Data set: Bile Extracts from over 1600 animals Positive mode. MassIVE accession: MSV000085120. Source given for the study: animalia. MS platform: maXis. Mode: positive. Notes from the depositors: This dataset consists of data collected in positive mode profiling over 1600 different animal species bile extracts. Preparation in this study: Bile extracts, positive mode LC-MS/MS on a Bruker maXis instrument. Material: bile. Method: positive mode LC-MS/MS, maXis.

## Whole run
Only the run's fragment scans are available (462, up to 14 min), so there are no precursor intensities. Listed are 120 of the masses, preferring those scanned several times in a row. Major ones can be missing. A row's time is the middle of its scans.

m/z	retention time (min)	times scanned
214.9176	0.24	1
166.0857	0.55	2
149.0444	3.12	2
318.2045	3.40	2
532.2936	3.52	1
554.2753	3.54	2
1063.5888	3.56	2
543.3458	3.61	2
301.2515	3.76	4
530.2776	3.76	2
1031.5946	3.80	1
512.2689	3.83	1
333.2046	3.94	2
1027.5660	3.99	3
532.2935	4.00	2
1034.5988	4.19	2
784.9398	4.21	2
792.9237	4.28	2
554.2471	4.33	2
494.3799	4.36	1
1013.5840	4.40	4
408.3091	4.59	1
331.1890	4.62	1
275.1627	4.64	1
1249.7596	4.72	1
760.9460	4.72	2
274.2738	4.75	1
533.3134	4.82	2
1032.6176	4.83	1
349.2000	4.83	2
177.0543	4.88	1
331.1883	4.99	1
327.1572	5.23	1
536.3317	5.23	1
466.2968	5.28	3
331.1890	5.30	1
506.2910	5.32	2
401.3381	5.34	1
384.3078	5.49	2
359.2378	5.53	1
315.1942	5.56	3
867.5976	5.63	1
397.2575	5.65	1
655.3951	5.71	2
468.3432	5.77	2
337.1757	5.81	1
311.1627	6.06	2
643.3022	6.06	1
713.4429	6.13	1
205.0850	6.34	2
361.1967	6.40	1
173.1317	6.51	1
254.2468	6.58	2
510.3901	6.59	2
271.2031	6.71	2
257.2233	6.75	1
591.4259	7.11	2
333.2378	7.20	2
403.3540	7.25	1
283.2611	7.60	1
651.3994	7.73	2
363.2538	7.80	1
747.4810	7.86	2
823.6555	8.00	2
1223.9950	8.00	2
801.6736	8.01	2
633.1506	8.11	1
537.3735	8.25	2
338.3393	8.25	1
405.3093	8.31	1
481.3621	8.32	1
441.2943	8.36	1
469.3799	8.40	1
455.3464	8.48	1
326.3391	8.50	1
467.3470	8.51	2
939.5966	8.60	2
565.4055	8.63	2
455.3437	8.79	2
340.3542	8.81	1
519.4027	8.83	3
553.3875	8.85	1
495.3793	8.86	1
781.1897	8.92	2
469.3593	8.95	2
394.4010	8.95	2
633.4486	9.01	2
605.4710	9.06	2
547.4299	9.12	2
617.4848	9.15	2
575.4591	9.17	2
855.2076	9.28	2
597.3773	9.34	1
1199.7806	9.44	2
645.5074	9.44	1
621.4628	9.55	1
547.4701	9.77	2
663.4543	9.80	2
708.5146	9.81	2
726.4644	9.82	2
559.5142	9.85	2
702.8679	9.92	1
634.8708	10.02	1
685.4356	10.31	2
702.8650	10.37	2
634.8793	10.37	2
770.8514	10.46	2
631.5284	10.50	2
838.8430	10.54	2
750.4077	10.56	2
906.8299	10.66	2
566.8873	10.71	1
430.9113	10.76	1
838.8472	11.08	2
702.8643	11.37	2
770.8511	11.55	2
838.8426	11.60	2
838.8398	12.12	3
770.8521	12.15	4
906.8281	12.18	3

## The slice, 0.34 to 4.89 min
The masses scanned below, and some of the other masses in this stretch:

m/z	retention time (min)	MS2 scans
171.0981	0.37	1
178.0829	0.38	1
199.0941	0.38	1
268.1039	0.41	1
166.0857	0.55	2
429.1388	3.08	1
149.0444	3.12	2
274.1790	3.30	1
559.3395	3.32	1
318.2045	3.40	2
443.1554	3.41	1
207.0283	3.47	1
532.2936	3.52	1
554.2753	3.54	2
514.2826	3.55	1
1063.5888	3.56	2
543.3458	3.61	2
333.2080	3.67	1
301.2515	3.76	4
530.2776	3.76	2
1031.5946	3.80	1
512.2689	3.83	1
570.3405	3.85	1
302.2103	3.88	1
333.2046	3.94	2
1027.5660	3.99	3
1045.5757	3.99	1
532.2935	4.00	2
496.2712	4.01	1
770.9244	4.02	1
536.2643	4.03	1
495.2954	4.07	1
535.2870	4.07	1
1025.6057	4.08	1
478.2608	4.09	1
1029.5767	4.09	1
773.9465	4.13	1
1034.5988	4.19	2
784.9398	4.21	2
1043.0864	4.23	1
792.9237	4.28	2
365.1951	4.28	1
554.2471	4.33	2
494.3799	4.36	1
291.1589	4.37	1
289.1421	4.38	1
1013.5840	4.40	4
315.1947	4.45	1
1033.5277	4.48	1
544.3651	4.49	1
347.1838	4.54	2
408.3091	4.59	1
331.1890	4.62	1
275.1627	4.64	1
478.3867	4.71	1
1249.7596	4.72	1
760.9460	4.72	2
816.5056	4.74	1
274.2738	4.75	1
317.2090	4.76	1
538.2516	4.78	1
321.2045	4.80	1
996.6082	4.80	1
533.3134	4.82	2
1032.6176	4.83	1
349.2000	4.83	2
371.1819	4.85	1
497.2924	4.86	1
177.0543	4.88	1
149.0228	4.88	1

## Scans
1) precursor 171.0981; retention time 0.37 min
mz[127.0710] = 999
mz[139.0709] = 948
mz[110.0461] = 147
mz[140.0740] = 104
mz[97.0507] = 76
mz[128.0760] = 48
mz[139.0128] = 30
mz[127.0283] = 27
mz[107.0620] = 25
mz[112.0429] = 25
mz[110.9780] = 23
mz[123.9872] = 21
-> C5H11N6O+; most likely C5H10N6O as [M+H]+. No structure assigned.
Structure candidates for C5H10N6O [M+H]+, most likely first:
- 2-N-(methoxymethyl)-1,3,5-triazine-2,4,6-triamine, COCNc1nc(N)nc(N)n1 (46%)
- none of these (54%)

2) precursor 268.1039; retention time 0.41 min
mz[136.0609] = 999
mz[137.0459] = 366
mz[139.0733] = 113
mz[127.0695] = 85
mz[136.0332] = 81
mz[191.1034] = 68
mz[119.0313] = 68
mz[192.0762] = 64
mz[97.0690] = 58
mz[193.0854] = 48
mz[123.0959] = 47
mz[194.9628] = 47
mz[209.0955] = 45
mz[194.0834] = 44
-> C10H14N5O4+; most likely C10H13N5O4 as [M+H]+. No structure assigned. Likely class: Purine nucleosides.
Peak assignments:
- 136.0609 C5H6N5+ loss of C5H8O4
- 137.0459 C5H5N4O+ loss of C5H9NO3
- 192.0762 C9H10N3O2+ loss of CH4N2O2
Structure candidates for C10H13N5O4 [M+H]+, most likely first:
- Adenosine, Nc1ncnc2c1ncn2C1OC(CO)C(O)C1O (38%)
- none of these (62%)

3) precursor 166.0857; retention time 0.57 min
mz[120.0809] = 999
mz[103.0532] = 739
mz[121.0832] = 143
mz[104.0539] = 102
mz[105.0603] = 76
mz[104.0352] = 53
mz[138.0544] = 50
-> Best structure, with high confidence: Phenylalanine, NC(Cc1ccccc1)C(=O)O (C9H11NO2, [M+H]+). Likely class: Carboxylic acids and derivatives.
Peak assignments:
- 103.0532 C8H7+ loss of CH5NO2
- 120.0809 C8H10N+ phenylalanine immonium
- 138.0544 C7H8NO2+ loss of C2H4
Structure candidates for C9H11NO2 [M+H]+, most likely first:
- Phenylalanine, NC(Cc1ccccc1)C(=O)O (91%)
- none of these (9%)

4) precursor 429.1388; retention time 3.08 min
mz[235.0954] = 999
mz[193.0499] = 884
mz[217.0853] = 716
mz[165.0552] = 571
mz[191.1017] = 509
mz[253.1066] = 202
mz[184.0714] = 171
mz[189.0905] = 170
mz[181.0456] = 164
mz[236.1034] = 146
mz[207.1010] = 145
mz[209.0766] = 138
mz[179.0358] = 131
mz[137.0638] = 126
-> Tentative composition C19H25O11+.
Peak assignments:
- 165.0552 C9H9O3+
- 189.0905 C12H13O2+
- 193.0499 C10H9O4+
- 207.1010 C12H15O3+
- 217.0853 C13H13O3+
- 235.0954 C13H15O4+ loss of C6H10O7
- 253.1066 C13H17O5+ loss of C6H8O6

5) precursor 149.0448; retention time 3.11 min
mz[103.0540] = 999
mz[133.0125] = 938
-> Tentative composition C5H9O5+. A better scan would help confirm this. Some main peaks are unassigned, so the spectrum may be mixed.

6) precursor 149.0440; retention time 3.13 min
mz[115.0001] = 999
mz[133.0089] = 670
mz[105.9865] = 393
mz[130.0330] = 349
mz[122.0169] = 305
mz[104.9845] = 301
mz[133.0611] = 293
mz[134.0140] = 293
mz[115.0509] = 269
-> Tentative composition C4H6N4NaO+. A better scan would help confirm this. Some main peaks are unassigned, so the spectrum may be mixed.

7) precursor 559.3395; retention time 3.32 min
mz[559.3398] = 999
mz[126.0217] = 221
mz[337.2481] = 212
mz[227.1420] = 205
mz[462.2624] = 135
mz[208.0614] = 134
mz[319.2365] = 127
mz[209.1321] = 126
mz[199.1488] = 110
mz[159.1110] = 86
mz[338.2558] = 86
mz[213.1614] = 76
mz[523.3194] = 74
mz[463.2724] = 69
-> Mass differences fit 2 H2O to 523.3194. No formula scored well. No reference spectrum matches. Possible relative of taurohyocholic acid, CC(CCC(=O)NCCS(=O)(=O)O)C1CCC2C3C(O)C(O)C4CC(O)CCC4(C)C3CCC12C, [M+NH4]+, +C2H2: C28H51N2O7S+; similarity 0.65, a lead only.

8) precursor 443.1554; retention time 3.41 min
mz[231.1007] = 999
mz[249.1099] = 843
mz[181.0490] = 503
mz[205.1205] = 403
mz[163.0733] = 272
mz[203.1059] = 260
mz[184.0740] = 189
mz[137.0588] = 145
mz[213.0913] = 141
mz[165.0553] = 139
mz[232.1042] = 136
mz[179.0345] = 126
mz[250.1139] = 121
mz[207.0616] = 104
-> Tentative composition C20H27O11+.
Peak assignments:
- 137.0588 C8H9O2+
- 163.0733 C10H11O2+
- 165.0553 C9H9O3+
- 179.0345 C9H7O4+
- 181.0490 C9H9O4+
- 203.1059 C13H15O2+
- 205.1205 C13H17O2+
- 213.0913 C14H13O2+
- 231.1007 C14H15O3+
- 249.1099 C14H17O4+ loss of C6H10O7

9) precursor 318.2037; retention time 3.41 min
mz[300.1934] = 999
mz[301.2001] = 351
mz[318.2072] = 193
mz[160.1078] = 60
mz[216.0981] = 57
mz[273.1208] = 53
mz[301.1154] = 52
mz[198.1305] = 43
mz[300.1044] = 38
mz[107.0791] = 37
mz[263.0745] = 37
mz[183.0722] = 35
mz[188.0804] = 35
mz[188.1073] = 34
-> Tentative composition C14H28N3O5+. A better scan would help confirm this.
Peak assignments:
- 160.1078 C6H14N3O2+ loss of C8H14O3
- 216.0981 C8H14N3O4+ loss of C6H14O
- 300.1934 C14H26N3O4+ loss of H2O

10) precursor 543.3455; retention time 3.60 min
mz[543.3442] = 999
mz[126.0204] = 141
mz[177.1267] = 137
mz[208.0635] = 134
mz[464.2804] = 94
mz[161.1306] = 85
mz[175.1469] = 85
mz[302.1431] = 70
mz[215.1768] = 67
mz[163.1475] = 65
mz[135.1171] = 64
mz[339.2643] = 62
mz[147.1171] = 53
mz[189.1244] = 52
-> Tentative composition C28H51N2O6S+.
Peak assignments:
- 126.0204 C2H8NO3S+
- 135.1171 C10H15+
- 147.1171 C11H15+
- 161.1306 C12H17+
- 163.1475 C12H19+
- 175.1469 C13H19+
- 177.1267 C12H17O+
- 189.1244 C8H17N2O3+
- 208.0635 C7H14NO4S+
- 302.1431 C14H24NO4S+
- 339.2643 C19H35N2O3+
- 464.2804 C26H42NO4S+
- 543.3442 precursor
Structure candidates for C28H47NO6S [M+NH4]+, most likely first:
- CC(CCC=CC(=O)NCCS(=O)(=O)O)C1CCC2C3C(O)CC4CC(O)CCC4(C)C3CCC12C (23%)
- none of these (77%)

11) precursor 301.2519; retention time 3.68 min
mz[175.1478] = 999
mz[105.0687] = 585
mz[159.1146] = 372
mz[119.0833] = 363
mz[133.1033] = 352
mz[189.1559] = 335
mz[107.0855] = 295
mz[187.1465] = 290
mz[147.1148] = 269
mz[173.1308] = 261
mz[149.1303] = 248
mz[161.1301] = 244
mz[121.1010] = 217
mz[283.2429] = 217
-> The ion is C21H33O+.
Peak assignments:
- 105.0687 C8H9+ loss of C13H24O
- 107.0855 C8H11+ loss of C13H22O
- 121.1010 C9H13+ loss of C12H20O
- 147.1148 C11H15+ loss of C10H18O
- 149.1303 C11H17+ loss of C10H16O
- 173.1308 C13H17+ loss of C8H16O
- 175.1478 C13H19+ loss of C8H14O
- 187.1465 C14H19+ loss of C7H14O
- 283.2429 C21H31+ loss of H2O
Structure candidates for C21H32O [M+H]+, most likely first:
- 5alpha-Pregn-2-en-20-one, CC(=O)C1CCC2C3CCC4CC=CCC4(C)C3CCC12C (16%)
- none of these (84%)

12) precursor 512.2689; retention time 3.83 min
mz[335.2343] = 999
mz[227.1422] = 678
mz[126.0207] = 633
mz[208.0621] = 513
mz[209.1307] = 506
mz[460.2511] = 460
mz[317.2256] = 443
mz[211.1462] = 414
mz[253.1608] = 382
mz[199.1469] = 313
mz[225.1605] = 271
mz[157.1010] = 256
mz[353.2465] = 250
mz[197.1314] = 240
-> C26H42NO7S+; most likely C26H41NO7S as [M+H]+. No structure assigned. Likely class: Steroids and steroid derivatives. A better scan would help confirm this.
Peak assignments:
- 126.0207 C2H8NO3S+
- 157.1010 C12H13+
- 197.1314 C15H17+
- 199.1469 C15H19+
- 209.1307 C16H17+
- 211.1462 C16H19+
- 227.1422 C16H19O+
- 335.2343 C24H31O+
Structure candidates for C26H41NO7S [M+H]+, most likely first:
- CC(CCC(=O)NCCS(=O)(=O)O)C1CCC2C3C(=O)CC4CC(O)CCC4(C)C3CC(=O)C12C (in silico) (10%)
- none of these (90%)

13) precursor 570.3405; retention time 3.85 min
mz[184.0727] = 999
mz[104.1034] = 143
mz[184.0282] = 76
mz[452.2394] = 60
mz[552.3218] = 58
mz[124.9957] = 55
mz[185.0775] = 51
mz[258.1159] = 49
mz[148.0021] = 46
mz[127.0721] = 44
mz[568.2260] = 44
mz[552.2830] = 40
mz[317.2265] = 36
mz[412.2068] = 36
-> A weak lead: LPC 18:1;O3, C26H52NO10P, [M+H]+. A better scan would help confirm this.
Peak assignments:
- 184.0727 C5H15NO4P+
- 452.2394 C20H39NO8P+ loss of C6H14O2

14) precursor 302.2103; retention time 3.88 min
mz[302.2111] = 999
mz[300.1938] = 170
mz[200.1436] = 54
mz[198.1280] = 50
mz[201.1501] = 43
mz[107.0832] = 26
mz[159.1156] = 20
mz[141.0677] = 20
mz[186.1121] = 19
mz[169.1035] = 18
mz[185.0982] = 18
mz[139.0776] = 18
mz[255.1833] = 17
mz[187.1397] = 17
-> Candidate ion formulas, none certain: C19H28NO2+ 0.65. Assuming C19H28NO2+: fragment formulas: 200.1436 C14H18N+, 198.1280 C14H16N+, 159.1156 C12H15+. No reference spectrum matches.

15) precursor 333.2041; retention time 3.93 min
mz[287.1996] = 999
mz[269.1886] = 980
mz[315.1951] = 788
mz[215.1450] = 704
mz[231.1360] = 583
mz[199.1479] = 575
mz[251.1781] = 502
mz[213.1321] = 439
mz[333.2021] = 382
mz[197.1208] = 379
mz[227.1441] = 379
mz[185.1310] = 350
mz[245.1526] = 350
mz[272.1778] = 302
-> [M+H]+ of C20H28O4; best candidate, uncertain: sphaeropsidin C, C=CC1(C)C=C2C(=O)CC3C(C)(C)CCCC3(C(=O)O)C2(O)CC1.
Peak assignments:
- 185.1310 C14H17+ loss of C6H12O4
- 199.1479 C15H19+ loss of C5H10O4
- 215.1450 C15H19O+ loss of C5H10O3
- 227.1441 C16H19O+ loss of C4H10O3
- 231.1360 C15H19O2+ loss of C5H10O2
- 245.1526 C16H21O2+ loss of C4H8O2
- 251.1781 C19H23+
- 269.1886 C19H25O+ loss of CH2O2 + H2O
- 287.1996 C19H27O2+ loss of CH2O2
- 315.1951 C20H27O3+ loss of H2O
- 333.2021 precursor
Structure candidates for C20H28O4 [M+H]+, most likely first:
- sphaeropsidin C, C=CC1(C)C=C2C(=O)CC3C(C)(C)CCCC3(C(=O)O)C2(O)CC1 (55%)
- C=CC1(C)CCC2=C(C(=O)CC3C(C)(C(=O)O)CCCC23C)C1O (12%)
- none of these (33%)

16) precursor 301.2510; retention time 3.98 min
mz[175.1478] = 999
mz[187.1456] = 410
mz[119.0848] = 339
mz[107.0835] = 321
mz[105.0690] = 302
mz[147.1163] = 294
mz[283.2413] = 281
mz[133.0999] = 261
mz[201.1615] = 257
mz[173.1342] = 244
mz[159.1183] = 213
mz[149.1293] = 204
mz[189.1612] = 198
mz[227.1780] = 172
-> The ion is C21H33O+. Likely class: Steroids and steroid derivatives.
Peak assignments:
- 105.0690 C8H9+ loss of C13H24O
- 107.0835 C8H11+ loss of C13H22O
- 119.0848 C9H11+ loss of C12H22O
- 133.0999 C10H13+ loss of C11H20O
- 147.1163 C11H15+ loss of C10H18O
- 159.1183 C12H15+ loss of C9H18O
- 173.1342 C13H17+ loss of C8H16O
- 175.1478 C13H19+ loss of C8H14O
- 187.1456 C14H19+ loss of C7H14O
- 189.1612 C14H21+ loss of C7H12O
- 201.1615 C15H21+ loss of C6H12O
- 227.1780 C17H23+ loss of C4H10O
- 283.2413 C21H31+ loss of H2O

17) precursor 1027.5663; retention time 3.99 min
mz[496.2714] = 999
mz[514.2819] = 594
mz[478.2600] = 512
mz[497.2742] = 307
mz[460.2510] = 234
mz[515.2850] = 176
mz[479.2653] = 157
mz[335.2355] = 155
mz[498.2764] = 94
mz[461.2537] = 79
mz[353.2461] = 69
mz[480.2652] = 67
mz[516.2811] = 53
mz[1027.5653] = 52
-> The ion is C52H87N2O14S2+. Likely class: Steroids and steroid derivatives.

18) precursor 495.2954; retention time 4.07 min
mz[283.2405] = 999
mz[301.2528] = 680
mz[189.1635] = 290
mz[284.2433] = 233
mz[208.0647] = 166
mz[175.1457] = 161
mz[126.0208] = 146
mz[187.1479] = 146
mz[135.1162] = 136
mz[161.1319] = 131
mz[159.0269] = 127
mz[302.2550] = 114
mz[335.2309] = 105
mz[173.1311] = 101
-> C27H43O8+; most likely C27H42O8 as [M+H]+. No structure assigned. Likely class: Steroids and steroid derivatives.
Peak assignments:
- 135.1162 C10H15+
- 159.0269 C6H7O5+
- 161.1319 C12H17+
- 173.1311 C13H17+
- 187.1479 C14H19+
- 189.1635 C14H21+
- 283.2405 C21H31+
- 301.2528 C21H33O+ loss of C6H10O7
Structure candidates for C27H42O8 [M+H]+, most likely first:
- CC(=O)C1CCC2C3CCC4CC(OC5OC(C(=O)O)C(O)C(O)C5O)CCC4(C)C3CCC12C (in silico) (19%)
- none of these (81%)

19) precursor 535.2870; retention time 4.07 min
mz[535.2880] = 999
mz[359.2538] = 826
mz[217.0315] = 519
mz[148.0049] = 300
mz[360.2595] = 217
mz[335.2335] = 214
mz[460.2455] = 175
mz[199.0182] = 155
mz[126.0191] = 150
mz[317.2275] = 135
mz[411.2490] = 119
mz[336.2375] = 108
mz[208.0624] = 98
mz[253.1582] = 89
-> Tentative composition C27H44NaO9+.
Peak assignments:
- 317.2275 C24H29+
- 359.2538 C21H36NaO3+ loss of C6H8O6
- 535.2880 precursor

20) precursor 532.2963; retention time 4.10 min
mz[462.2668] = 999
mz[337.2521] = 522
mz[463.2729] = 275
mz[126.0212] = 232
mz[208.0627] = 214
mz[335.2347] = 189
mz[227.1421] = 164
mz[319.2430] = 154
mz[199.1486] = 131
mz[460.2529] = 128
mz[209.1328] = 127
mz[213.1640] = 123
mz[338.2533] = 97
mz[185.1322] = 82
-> C26H46NO8S+; most likely C26H45NO8S as [M+H]+. No structure assigned. Likely class: Steroids and steroid derivatives.
Peak assignments:
- 126.0212 C2H8NO3S+
- 185.1322 C14H17+
- 199.1486 C15H19+
- 208.0627 C7H14NO4S+
- 209.1328 C16H17+
- 213.1640 C16H21+
- 227.1421 C16H19O+
- 335.2347 C24H31O+
- 460.2529 C26H38NO4S+

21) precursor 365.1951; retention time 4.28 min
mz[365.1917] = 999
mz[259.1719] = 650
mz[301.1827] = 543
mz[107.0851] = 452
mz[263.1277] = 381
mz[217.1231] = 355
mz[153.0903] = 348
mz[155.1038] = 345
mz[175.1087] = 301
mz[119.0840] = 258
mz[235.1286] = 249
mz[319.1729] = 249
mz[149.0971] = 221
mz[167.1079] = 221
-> Tentative composition C18H30NaO6+. This ion alone may not settle the call.
Peak assignments:
- 107.0851 C8H11+
- 149.0971 C10H13O+
- 153.0903 C9H13O2+
- 155.1038 C7H16NaO2+
- 167.1079 C10H15O2+ loss of C8H15NaO4
- 175.1087 C10H16NaO+ loss of C8H14O5
- 235.1286 C12H20NaO3+ loss of C6H10O3
- 259.1719 C17H23O2+
- 365.1917 precursor

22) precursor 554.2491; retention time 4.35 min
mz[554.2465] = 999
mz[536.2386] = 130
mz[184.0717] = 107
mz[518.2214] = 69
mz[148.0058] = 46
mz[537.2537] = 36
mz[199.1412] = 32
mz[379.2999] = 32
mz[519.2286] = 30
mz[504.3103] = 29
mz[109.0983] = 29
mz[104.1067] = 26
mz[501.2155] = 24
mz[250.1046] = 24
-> Mass differences fit H2O to 536.2386. By mass alone: 104.1067 C5H14NO+. Possible markers: 104.1067 (choline). No formula scored well. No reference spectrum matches.

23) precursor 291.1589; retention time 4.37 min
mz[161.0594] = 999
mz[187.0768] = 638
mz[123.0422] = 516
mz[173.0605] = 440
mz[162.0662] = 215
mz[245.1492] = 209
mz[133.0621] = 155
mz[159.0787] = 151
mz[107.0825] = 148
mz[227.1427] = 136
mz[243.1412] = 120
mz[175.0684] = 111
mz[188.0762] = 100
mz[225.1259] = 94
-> C17H23O4+; most likely C17H22O4 as [M+H]+. No structure assigned.
Peak assignments:
- 123.0422 C7H7O2+ loss of C10H16O2
- 159.0787 C11H11O+ loss of C6H12O3
- 161.0594 C10H9O2+ loss of C7H14O2
- 173.0605 C11H9O2+ loss of C6H14O2
- 187.0768 C12H11O2+ loss of C5H12O2
- 225.1259 C16H17O+
- 227.1427 C16H19O+ loss of CH2O2 + H2O

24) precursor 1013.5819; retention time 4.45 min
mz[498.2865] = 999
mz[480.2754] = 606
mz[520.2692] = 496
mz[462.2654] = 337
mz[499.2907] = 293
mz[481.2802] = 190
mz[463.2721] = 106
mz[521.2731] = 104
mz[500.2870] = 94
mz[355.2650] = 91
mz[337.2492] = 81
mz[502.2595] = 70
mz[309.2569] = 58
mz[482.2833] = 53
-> Tentative composition C52H89N2O13S2+. This ion alone may not settle the call.

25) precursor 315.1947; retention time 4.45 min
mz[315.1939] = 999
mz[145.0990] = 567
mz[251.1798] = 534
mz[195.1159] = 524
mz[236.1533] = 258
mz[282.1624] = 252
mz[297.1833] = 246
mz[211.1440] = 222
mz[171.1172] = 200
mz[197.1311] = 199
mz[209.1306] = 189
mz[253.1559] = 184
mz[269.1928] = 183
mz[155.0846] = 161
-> The ion is C20H27O3+.
Peak assignments:
- 155.0846 C12H11+ loss of C8H16O3
- 171.1172 C13H15+ loss of C7H12O3
- 195.1159 C15H15+ loss of C5H12O3
- 197.1311 C15H17+ loss of C5H10O3
- 209.1306 C16H17+ loss of C4H10O3
- 251.1798 C19H23+ loss of CH2O2 + H2O
- 253.1559 C18H21O+ loss of C2H6O2
- 297.1833 C20H25O2+ loss of H2O
- 315.1939 precursor

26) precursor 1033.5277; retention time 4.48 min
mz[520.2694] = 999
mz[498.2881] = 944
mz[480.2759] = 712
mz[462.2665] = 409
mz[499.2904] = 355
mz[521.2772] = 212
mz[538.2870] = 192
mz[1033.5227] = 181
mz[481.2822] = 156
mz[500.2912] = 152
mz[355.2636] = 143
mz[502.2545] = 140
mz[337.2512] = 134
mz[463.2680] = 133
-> Tentative composition C50H81O22+. The call may need more than this one scan.
Peak assignments:
- 337.2512 C24H33O+
- 355.2636 C24H35O2+
- 1033.5227 precursor

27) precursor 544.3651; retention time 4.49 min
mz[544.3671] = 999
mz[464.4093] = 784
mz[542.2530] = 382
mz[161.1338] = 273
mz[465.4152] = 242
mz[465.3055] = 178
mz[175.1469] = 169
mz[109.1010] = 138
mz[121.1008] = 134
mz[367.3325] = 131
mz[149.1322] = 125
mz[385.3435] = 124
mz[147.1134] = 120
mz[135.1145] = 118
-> Mass differences fit SO3 to 464.4093. No formula scored well. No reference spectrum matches.

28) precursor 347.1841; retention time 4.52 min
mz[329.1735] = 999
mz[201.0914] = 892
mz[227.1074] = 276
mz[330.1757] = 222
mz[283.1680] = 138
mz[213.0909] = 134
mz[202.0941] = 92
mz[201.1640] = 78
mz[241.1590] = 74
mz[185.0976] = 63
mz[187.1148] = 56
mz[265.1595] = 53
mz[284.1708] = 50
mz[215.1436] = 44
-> C20H27O5+; most likely C20H26O5 as [M+H]+. No structure assigned. Likely class: Prenol lipids.
Peak assignments:
- 185.0976 C13H13O+ loss of C7H14O4
- 201.0914 C13H13O2+ loss of C7H14O3
- 201.1640 C15H21+ loss of C5H6O5
- 213.0909 C14H13O2+ loss of C6H14O3
- 215.1436 C15H19O+ loss of C5H8O4
- 227.1074 C15H15O2+ loss of C5H12O3
- 241.1590 C17H21O+ loss of C3H6O4
- 265.1595 C19H21O+
- 283.1680 C19H23O2+ loss of CH2O2 + H2O
- 329.1735 C20H25O4+ loss of H2O
Structure candidates for C20H26O5 [M+H]+, most likely first:
- CC(O)(CO)c1ccc2c(c1)C(=O)CC1C(C)(C(=O)O)CCCC21C (44%)
- none of these (56%)

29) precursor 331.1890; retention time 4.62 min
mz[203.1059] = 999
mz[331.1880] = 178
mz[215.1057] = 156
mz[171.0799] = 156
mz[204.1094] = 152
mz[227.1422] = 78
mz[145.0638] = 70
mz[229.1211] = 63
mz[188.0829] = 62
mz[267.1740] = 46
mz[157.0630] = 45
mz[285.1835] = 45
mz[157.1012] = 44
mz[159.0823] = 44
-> [M+H]+ of C20H26O4; best candidate, uncertain: 15-Hydroxy-7-oxodehydroabietic acid, CC(C)(O)c1ccc2c(c1)C(=O)CC1C(C)(C(=O)O)CCCC21C.
Peak assignments:
- 145.0638 C10H9O+ loss of C10H18O3
- 157.0630 C11H9O+ loss of C9H18O3
- 157.1012 C12H13+ loss of C8H14O4
- 171.0799 C12H11O+ loss of C8H16O3
- 203.1059 C13H15O2+ loss of C7H12O2
- 215.1057 C14H15O2+ loss of C6H12O2
- 227.1422 C16H19O+ loss of C4H8O3
- 229.1211 C15H17O2+ loss of C5H10O2
- 267.1740 C19H23O+ loss of CH2O2 + H2O
- 285.1835 C19H25O2+ loss of CH2O2
- 331.1880 precursor
Structure candidates for C20H26O4 [M+H]+, most likely first:
- 15-Hydroxy-7-oxodehydroabietic acid, CC(C)(O)c1ccc2c(c1)C(=O)CC1C(C)(C(=O)O)CCCC21C (60%)
- none of these (40%)

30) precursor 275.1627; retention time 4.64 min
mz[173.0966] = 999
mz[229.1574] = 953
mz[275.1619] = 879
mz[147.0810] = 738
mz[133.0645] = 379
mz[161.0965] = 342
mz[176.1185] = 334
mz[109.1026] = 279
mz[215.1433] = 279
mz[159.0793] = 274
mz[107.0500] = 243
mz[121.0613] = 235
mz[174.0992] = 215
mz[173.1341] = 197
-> Tentative composition C17H23O3+.
Peak assignments:
- 107.0500 C7H7O+ loss of C10H16O2
- 109.1026 C8H13+ loss of C9H10O3
- 133.0645 C9H9O+ loss of C8H14O2
- 147.0810 C10H11O+ loss of C7H12O2
- 159.0793 C11H11O+ loss of C6H12O2
- 161.0965 C11H13O+ loss of C6H10O2
- 173.0966 C12H13O+ loss of C5H10O2
- 173.1341 C13H17+ loss of C4H6O3
- 215.1433 C15H19O+ loss of C2H4O2
- 229.1574 C16H21O+ loss of CH2O2
- 275.1619 precursor

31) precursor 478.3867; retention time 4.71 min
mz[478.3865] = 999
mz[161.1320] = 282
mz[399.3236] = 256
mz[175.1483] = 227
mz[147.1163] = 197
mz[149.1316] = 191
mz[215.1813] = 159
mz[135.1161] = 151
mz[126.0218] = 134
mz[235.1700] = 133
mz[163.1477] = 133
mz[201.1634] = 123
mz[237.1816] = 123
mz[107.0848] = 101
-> Tentative composition C29H52NO4+. A better scan would help confirm this.
Peak assignments:
- 107.0848 C8H11+
- 135.1161 C10H15+
- 147.1163 C11H15+
- 149.1316 C11H17+
- 161.1320 C12H17+
- 163.1477 C12H19+
- 175.1483 C13H19+
- 201.1634 C15H21+
- 215.1813 C16H23+
- 235.1700 C15H23O2+
- 399.3236 C27H43O2+
- 478.3865 precursor
Structure candidates for C29H52NO4 [M]+, most likely first:
- CC(CCC(=O)OCC[N+](C)(C)C)C1CCC2C3C(O)CC4CC(O)CCC4(C)C3CCC12C (in silico) (5%)
- CC(CCC(=O)OCC[N+](C)(C)C)C1CCC2C3CC(O)C4CC(O)CCC4(C)C3CCC12C (in silico) (5%)
- none of these (90%)

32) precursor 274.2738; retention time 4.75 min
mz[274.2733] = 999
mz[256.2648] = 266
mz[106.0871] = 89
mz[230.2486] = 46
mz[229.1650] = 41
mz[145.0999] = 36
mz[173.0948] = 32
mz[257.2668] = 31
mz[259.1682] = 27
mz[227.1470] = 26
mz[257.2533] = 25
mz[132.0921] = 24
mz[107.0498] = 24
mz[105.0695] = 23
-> C16H36NO2+; most likely C16H35NO2 as [M+H]+. No structure assigned.
Peak assignments:
- 106.0871 C4H12NO2+ loss of C12H24
- 230.2486 C14H32NO+ loss of C2H4O
- 256.2648 C16H34NO+ loss of H2O
- 274.2733 precursor
Structure candidates, most likely first:
- Palmitic acid, CCCCCCCCCCCCCCCC(=O)O as [M+NH4]+ (11%)
- Lauryldiethanolamine, CCCCCCCCCCCCN(CCO)CCO as [M+H]+ (3%)
- none of these (86%)

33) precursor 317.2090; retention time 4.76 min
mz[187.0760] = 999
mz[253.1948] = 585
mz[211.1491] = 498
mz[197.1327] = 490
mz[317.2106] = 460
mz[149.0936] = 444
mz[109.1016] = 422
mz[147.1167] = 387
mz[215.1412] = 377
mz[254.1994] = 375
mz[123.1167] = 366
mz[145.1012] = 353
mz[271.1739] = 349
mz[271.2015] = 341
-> The ion is C20H29O3+.
Peak assignments:
- 109.1016 C8H13+
- 123.1167 C9H15+ loss of C11H14O3
- 145.1012 C11H13+ loss of C9H16O3
- 147.1167 C11H15+ loss of C9H14O3
- 187.0760 C12H11O2+ loss of C8H18O
- 197.1327 C15H17+ loss of C5H12O3
- 211.1491 C16H19+ loss of C4H10O3
- 215.1412 C15H19O+ loss of C5H10O2
- 253.1948 C19H25+ loss of CH2O2 + H2O
- 317.2106 precursor

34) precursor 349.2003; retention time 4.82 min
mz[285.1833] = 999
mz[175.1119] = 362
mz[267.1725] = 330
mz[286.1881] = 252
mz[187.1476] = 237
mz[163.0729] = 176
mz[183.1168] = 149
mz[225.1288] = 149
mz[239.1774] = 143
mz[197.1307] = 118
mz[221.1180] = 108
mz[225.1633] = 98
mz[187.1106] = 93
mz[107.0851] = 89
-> C20H29O5+; most likely C20H28O5 as [M+H]+. No structure assigned.
Peak assignments:
- 107.0851 C8H11+
- 175.1119 C12H15O+ loss of C8H14O4
- 183.1168 C14H15+ loss of C6H14O5
- 187.1106 C13H15O+ loss of C7H14O4
- 187.1476 C14H19+ loss of C6H10O5
- 197.1307 C15H17+ loss of C5H12O5
- 221.1180 C13H17O3+ loss of C7H12O2
- 225.1633 C17H21+ loss of C3H8O5
- 239.1774 C18H23+ loss of C2H6O5
- 267.1725 C19H23O+
- 285.1833 C19H25O2+ loss of CH2O2 + H2O

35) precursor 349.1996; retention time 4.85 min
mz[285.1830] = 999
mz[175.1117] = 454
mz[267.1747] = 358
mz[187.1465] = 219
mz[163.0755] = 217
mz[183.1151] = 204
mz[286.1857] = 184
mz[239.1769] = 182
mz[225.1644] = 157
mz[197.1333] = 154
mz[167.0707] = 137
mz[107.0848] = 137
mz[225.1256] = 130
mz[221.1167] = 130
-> C20H29O5+; most likely C20H28O5 as [M+H]+. No structure assigned.
Peak assignments:
- 107.0848 C8H11+
- 163.0755 C10H11O2+ loss of C10H18O3
- 167.0707 C9H11O3+ loss of C11H18O2
- 175.1117 C12H15O+ loss of C8H14O4
- 183.1151 C14H15+ loss of C6H14O5
- 187.1465 C14H19+ loss of C6H10O5
- 197.1333 C15H17+ loss of C5H12O5
- 221.1167 C13H17O3+ loss of C7H12O2
- 225.1644 C17H21+ loss of C3H8O5
- 239.1769 C18H23+ loss of C2H6O5
- 267.1747 C19H23O+
- 285.1830 C19H25O2+ loss of CH2O2 + H2O

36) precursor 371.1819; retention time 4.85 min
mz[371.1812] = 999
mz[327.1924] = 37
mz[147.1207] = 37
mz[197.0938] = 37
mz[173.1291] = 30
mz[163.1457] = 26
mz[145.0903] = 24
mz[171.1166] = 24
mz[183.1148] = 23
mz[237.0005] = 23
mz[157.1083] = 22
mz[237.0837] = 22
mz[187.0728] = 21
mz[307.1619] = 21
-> Elutes with scan 34, and together they fit one molecule, C20H28O5, as [M+H]+ there and [M+Na]+ here. So this ion is probably C20H28NaO5+.
Peak assignments:
- 171.1166 C13H15+
- 327.1924 C19H28NaO3+ loss of CO2
- 371.1812 precursor

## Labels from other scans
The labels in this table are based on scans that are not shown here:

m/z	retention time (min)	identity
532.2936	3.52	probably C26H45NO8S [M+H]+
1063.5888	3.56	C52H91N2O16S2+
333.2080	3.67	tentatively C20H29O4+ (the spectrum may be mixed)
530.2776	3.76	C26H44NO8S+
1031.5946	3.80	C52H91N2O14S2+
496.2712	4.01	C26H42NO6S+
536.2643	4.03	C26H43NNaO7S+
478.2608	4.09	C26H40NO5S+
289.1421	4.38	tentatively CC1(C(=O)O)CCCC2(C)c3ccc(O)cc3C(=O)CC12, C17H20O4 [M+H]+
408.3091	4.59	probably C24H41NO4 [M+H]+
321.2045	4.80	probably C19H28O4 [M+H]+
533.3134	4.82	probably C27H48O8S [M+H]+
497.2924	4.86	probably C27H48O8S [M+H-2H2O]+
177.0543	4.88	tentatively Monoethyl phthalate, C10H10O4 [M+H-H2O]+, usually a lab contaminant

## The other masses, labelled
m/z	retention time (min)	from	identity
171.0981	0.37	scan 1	probably C5H10N6O [M+H]+
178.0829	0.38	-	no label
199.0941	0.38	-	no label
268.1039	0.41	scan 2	probably C10H13N5O4 [M+H]+
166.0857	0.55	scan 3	Phenylalanine, C9H11NO2 [M+H]+
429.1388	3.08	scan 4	tentatively C19H25O11+
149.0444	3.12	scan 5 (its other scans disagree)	tentatively C5H9O5+ (the spectrum may be mixed)
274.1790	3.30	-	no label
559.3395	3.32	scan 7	no label
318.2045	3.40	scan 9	tentatively C14H28N3O5+
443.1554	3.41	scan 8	tentatively C20H27O11+
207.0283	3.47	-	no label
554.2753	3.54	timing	probably [M+Na]+ of the molecule that gives 532.2936 (C26H45NO8S)
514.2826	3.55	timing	probably [M+H-H2O]+ of the molecule that gives 532.2936 (C26H45NO8S)
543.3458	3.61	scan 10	tentatively C28H51N2O6S+
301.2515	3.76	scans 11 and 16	C21H33O+
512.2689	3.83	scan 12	probably C26H41NO7S [M+H]+
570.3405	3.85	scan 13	tentatively LPC 18:1;O3, C26H52NO10P [M+H]+
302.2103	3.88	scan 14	no label
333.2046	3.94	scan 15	tentatively sphaeropsidin C, C20H28O4 [M+H]+
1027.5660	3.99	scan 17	C52H87N2O14S2+
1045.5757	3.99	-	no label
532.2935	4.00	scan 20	probably C26H45NO8S [M+H]+
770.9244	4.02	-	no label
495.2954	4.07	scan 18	probably C27H42O8 [M+H]+
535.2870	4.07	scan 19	tentatively C27H44NaO9+
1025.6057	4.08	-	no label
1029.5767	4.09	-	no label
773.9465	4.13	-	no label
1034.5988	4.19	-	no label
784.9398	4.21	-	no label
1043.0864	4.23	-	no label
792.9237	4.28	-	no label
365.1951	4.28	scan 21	tentatively C18H30NaO6+
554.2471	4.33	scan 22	no label
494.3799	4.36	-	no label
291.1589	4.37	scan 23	probably C17H22O4 [M+H]+
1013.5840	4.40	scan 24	tentatively C52H89N2O13S2+
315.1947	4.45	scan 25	C20H27O3+
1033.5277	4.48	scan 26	tentatively C50H81O22+
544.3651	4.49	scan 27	no label
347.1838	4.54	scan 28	probably C20H26O5 [M+H]+
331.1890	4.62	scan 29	tentatively 15-Hydroxy-7-oxodehydroabietic acid, C20H26O4 [M+H]+
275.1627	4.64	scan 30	tentatively C17H23O3+
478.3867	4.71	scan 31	tentatively C29H52NO4+
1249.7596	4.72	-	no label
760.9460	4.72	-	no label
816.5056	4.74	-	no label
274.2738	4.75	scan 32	probably C16H35NO2 [M+H]+
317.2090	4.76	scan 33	C20H29O3+
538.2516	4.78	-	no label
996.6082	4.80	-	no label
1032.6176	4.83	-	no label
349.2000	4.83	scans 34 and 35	probably C20H28O5 [M+H]+
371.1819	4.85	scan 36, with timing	probably [M+Na]+ of the molecule that gives 349.2000 (C20H28O5)
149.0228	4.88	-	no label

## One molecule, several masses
- At 3.52 min, 3 masses probably come from one molecule, C26H45NO8S: 532.2936 [M+H]+, 554.2753 [M+Na]+ and 514.2826 [M+H-H2O]+.
- At 4.83 min, 2 masses probably come from one molecule, C20H28O5: 349.2000 [M+H]+ and 371.1819 [M+Na]+.